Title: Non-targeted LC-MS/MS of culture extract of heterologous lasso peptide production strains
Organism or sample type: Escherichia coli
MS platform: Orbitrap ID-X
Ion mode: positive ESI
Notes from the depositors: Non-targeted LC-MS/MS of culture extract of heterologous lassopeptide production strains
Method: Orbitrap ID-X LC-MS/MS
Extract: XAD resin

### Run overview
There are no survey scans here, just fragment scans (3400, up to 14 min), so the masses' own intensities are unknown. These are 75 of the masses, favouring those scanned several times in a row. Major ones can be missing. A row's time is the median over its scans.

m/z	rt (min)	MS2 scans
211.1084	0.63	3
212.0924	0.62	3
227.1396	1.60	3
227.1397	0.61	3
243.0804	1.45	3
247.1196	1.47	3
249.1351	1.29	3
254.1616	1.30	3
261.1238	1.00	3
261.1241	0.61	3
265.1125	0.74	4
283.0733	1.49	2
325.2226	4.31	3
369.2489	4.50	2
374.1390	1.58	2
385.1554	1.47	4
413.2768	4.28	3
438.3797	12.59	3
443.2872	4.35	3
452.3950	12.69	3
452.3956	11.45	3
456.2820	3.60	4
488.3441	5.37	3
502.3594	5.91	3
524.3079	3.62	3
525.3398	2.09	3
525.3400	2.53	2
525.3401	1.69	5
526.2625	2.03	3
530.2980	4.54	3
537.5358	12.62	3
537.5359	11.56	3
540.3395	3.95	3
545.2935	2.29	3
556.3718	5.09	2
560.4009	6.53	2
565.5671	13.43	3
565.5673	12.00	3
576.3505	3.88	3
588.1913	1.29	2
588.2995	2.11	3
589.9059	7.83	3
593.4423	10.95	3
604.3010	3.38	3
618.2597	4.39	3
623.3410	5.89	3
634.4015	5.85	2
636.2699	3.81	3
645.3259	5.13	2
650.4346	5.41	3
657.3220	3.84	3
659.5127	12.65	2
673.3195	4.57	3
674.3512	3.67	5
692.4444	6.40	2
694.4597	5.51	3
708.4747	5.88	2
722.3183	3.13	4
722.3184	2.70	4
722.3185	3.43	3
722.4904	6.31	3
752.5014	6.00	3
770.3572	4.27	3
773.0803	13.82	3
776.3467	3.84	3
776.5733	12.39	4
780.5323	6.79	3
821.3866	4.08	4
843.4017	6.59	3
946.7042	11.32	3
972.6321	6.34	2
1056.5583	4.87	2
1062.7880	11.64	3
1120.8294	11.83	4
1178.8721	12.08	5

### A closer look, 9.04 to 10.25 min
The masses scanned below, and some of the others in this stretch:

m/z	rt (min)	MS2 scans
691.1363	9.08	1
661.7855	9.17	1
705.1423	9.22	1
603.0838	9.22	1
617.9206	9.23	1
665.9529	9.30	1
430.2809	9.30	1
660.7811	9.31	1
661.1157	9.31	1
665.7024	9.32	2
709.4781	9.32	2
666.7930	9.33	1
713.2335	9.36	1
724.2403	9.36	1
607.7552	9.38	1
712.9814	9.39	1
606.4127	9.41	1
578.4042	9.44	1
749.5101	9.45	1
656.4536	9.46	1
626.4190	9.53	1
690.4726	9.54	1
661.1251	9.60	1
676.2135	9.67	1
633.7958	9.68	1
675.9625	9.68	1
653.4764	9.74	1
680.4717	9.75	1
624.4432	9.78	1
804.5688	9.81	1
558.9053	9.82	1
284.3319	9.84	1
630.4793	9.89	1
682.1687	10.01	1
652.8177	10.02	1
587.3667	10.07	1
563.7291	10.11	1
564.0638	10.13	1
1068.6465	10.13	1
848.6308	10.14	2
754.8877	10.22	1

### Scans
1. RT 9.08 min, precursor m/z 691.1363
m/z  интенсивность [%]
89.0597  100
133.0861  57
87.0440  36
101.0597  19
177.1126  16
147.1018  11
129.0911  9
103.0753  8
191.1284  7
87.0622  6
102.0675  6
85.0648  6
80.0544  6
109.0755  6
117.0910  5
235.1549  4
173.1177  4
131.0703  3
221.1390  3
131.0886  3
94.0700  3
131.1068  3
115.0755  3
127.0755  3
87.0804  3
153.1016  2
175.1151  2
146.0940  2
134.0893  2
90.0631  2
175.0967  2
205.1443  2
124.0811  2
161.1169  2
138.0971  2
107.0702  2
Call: Level 4: C27H30O21 | [M+H]+.
Peaks: m/z 85.0648 C5H9O+; m/z 87.0440 C4H7O2+; m/z 89.0597 C4H9O2+; m/z 101.0597 C5H9O2+; m/z 103.0753 C5H11O2+; m/z 117.0910 C6H13O2+; m/z 129.0911 C7H13O2+; m/z 147.1018 C7H15O3+; m/z 173.1177 C9H17O3+; m/z 177.1126 C8H17O4+; m/z 191.1284 C9H19O4+; m/z 235.1549 C11H23O5+

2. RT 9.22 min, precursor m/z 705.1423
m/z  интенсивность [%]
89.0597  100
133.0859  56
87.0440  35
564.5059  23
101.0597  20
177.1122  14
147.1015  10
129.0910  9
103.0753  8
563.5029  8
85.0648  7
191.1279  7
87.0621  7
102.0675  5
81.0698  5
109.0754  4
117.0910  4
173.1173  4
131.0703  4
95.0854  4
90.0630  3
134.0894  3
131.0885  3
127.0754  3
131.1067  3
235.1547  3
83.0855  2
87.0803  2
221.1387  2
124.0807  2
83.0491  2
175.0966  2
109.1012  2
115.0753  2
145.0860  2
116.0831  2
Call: Ranked ion formulas (unconfirmed): C30H29N2O18+ 0.11. Fragments with one fitting formula: 147.1015 C7H15O3+, 129.0910 C7H13O2+, 103.0753 C5H11O2+, 101.0597 C5H9O2+, 89.0597 C4H9O2+, 87.0440 C4H7O2+, 85.0648 C5H9O+.

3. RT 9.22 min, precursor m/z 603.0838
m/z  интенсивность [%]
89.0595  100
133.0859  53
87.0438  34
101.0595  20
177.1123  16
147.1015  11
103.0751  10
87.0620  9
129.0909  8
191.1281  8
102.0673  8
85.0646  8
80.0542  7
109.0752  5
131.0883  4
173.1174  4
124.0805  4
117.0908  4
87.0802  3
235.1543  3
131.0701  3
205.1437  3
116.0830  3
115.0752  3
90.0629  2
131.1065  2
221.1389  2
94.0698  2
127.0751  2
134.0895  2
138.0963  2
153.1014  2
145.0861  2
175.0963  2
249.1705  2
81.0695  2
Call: Formula only (level 4): C23H22O19, [M+H]+.
Peaks: m/z 85.0646 C5H9O+; m/z 87.0438 C4H7O2+; m/z 89.0595 C4H9O2+; m/z 101.0595 C5H9O2+; m/z 103.0751 C5H11O2+; m/z 129.0909 C7H13O2+; m/z 147.1015 C7H15O3+

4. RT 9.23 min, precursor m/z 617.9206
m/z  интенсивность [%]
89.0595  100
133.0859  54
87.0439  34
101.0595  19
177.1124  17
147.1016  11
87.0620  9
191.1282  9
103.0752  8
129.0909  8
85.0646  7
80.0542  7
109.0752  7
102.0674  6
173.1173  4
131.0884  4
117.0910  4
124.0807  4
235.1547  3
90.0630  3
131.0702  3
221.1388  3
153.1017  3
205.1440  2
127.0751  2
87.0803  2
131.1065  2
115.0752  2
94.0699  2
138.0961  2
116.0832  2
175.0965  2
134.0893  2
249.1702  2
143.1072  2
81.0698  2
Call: Fragments with one fitting formula: 147.1016 C7H15O3+, 129.0909 C7H13O2+, 103.0752 C5H11O2+, 101.0595 C5H9O2+, 89.0595 C4H9O2+, 87.0439 C4H7O2+, 85.0646 C5H9O+.

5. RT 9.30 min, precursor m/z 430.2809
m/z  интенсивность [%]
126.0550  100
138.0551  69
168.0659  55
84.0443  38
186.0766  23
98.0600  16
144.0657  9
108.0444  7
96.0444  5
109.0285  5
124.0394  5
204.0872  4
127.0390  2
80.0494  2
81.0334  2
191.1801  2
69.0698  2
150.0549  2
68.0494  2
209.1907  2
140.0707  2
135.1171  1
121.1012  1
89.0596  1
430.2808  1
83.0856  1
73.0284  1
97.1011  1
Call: Composition C22H40NO7+; not identified further. Class: Organooxygen compounds.
Peaks: m/z 84.0443 C4H6NO+; m/z 96.0444 C5H6NO+; m/z 98.0600 C5H8NO+; m/z 108.0444 C6H6NO+; m/z 109.0285 C6H5O2+; m/z 124.0394 C6H6NO2+; m/z 126.0550 C6H8NO2+; m/z 138.0551 C7H8NO2+; m/z 144.0657 C6H10NO3+; m/z 168.0659 C8H10NO3+; m/z 186.0766 C8H12NO4+; m/z 204.0872 C8H14NO5+; m/z 430.2808 C22H40NO7+ (precursor)
Chance of each structure for C22H41NO8 [M+H-H2O]+: 0.09 CCCCCCCCCCCC(O)CC(=O)OC1C(O)C(CO)OC(O)C1NC(C)=O; 0.91 not listed

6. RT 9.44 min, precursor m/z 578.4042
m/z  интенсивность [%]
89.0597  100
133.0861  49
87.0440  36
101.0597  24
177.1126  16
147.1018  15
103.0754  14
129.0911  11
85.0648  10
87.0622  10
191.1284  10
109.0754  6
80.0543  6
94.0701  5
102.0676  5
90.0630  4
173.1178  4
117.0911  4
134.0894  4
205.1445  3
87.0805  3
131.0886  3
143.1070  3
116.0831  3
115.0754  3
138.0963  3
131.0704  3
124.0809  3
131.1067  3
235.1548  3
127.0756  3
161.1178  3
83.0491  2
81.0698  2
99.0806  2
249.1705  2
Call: Ranked ion formulas (unconfirmed): C33H56NO7+ 0.15. Fragments with one fitting formula: 147.1018 C7H15O3+, 129.0911 C7H13O2+, 109.0754 C6H9N2+, 103.0754 C5H11O2+, 101.0597 C5H9O2+, 89.0597 C4H9O2+, 87.0440 C4H7O2+, 85.0648 C5H9O+.

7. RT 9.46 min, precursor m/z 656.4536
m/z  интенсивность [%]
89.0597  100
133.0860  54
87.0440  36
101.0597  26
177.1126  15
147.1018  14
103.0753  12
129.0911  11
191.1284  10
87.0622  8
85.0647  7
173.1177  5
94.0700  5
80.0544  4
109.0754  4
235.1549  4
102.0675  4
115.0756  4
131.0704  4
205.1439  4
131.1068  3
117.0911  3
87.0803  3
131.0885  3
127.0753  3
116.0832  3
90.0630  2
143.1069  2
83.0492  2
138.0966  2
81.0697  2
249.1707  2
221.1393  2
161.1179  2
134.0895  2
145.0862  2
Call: Ion formula probably C39H62NO7+.
Peaks: m/z 85.0647 C5H9O+; m/z 87.0440 C4H7O2+; m/z 101.0597 C5H9O2+; m/z 103.0753 C5H11O2+; m/z 129.0911 C7H13O2+; m/z 147.1018 C7H15O3+; m/z 173.1177 C9H17O3+; m/z 191.1284 C9H19O4+

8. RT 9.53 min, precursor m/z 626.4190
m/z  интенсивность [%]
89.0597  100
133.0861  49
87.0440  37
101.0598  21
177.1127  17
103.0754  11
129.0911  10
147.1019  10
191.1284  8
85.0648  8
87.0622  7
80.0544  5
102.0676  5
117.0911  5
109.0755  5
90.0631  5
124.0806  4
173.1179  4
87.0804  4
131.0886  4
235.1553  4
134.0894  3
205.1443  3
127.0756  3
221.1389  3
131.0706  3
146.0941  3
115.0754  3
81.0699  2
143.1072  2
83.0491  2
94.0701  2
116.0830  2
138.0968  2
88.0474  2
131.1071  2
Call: Fragments with one fitting formula: 147.1019 C7H15O3+, 129.0911 C7H13O2+, 117.0911 C6H13O2+, 103.0754 C5H11O2+, 101.0598 C5H9O2+, 89.0597 C4H9O2+, 87.0440 C4H7O2+, 85.0648 C5H9O+.

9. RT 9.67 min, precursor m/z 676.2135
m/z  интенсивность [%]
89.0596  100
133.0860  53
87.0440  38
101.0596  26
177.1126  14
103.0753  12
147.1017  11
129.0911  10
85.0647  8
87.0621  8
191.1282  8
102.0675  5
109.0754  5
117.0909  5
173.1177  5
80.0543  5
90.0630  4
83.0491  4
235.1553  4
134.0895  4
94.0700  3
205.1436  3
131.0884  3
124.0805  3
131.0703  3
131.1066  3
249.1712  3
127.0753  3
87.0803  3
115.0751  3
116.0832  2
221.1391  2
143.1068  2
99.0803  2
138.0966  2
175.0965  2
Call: Fragments with one fitting formula: 147.1017 C7H15O3+, 129.0911 C7H13O2+, 109.0754 C6H9N2+, 103.0753 C5H11O2+, 101.0596 C5H9O2+, 89.0596 C4H9O2+, 87.0440 C4H7O2+, 85.0647 C5H9O+.

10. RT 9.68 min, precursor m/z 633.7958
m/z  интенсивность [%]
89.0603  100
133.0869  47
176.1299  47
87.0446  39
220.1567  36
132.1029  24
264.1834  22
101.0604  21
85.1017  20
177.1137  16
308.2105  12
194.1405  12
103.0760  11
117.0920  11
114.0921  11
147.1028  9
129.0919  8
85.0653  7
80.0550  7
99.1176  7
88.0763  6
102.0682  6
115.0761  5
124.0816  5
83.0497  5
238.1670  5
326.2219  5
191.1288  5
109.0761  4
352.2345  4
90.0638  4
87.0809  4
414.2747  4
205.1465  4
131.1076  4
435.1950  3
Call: Fragments with one fitting formula: 115.0761 C6H11O2+, 114.0921 C6H12NO+, 103.0760 C5H11O2+, 101.0604 C5H9O2+, 99.1176 C7H15+, 89.0603 C4H9O2+, 88.0763 C4H10NO+, 87.0446 C4H7O2+, 85.1017 C6H13+, 85.0653 C5H9O+.

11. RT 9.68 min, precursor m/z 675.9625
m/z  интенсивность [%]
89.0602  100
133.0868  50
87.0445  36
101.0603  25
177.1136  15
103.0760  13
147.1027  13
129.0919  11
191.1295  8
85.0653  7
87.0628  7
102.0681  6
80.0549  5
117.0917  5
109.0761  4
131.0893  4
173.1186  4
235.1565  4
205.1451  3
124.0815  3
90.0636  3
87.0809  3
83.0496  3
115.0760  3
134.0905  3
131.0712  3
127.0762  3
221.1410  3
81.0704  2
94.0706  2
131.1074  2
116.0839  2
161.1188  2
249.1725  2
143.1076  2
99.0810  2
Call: Fragments with one fitting formula: 103.0760 C5H11O2+, 101.0603 C5H9O2+, 89.0602 C4H9O2+, 87.0445 C4H7O2+, 85.0653 C5H9O+.

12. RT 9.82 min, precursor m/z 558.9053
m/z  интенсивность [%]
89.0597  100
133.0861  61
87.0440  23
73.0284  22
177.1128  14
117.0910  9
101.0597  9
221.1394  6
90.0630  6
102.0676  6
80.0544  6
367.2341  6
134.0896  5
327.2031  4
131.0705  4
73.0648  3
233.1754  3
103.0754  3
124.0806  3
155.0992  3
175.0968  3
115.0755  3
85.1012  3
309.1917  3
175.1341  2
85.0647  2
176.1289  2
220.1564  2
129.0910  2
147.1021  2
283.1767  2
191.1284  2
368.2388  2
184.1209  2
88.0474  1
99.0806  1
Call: Fragments with one fitting formula: 117.0910 C6H13O2+, 101.0597 C5H9O2+, 89.0597 C4H9O2+, 87.0440 C4H7O2+, 73.0284 C3H5O2+.

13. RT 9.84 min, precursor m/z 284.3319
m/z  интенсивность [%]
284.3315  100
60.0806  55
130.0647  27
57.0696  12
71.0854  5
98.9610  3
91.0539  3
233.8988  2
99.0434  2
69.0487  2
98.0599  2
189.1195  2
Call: Composition C19H42N+; not identified further. Class: Organonitrogen compounds.
Peaks: m/z 57.0696 C4H9+; m/z 60.0806 C3H10N+; m/z 71.0854 C5H11+; m/z 284.3315 C19H42N+ (precursor)

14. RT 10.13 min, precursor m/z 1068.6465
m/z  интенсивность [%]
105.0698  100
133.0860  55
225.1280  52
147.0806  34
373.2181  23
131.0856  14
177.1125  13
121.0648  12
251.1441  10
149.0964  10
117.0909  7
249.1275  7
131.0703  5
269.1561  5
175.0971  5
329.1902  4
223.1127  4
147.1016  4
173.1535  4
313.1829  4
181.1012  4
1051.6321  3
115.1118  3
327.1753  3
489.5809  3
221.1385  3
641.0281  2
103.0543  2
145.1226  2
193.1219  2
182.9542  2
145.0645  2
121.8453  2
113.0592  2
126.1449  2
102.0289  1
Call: Fragments with one fitting formula: 149.0964 C10H13O+, 131.0856 C10H11+, 131.0703 C6H11O3+, 121.0648 C8H9O+, 117.0909 C6H13O2+, 105.0698 C8H9+.

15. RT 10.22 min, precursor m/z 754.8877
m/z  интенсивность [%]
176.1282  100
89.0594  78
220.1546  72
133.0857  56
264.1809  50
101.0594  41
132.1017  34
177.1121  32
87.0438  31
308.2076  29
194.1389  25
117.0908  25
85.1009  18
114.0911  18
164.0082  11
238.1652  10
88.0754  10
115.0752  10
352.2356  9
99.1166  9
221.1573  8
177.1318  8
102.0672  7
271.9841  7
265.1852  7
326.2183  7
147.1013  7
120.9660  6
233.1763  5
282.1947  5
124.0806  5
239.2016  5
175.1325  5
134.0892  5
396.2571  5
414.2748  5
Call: Fragments with one fitting formula: 115.0752 C6H11O2+, 99.1166 C7H15+, 89.0594 C4H9O2+, 88.0754 C4H10NO+, 87.0438 C4H7O2+, 85.1009 C6H13+.

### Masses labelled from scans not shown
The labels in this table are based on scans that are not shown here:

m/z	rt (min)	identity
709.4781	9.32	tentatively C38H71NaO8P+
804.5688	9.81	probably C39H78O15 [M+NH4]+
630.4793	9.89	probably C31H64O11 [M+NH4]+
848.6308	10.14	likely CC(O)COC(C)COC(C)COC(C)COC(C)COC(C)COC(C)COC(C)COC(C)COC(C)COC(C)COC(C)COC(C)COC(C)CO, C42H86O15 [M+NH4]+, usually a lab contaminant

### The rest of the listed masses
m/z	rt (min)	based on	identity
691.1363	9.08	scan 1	probably C27H30O21 [M+H]+
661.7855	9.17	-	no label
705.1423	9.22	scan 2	no label
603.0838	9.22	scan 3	probably C23H22O19 [M+H]+
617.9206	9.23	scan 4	no label
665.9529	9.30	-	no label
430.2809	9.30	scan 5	C22H40NO7+
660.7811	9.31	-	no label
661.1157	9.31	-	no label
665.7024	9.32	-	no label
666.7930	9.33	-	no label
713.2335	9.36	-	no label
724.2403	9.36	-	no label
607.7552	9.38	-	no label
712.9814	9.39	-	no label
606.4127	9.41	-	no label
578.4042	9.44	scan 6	no label
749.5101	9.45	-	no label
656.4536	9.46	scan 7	tentatively C39H62NO7+
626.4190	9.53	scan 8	no label
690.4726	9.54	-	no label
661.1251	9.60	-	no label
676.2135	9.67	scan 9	no label
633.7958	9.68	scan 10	no label
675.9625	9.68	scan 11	no label
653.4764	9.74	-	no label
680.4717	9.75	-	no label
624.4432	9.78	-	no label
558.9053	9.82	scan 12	no label
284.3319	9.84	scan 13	C19H42N+
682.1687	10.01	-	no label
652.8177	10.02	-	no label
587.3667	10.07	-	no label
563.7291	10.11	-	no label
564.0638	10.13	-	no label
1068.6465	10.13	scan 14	no label
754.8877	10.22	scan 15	no label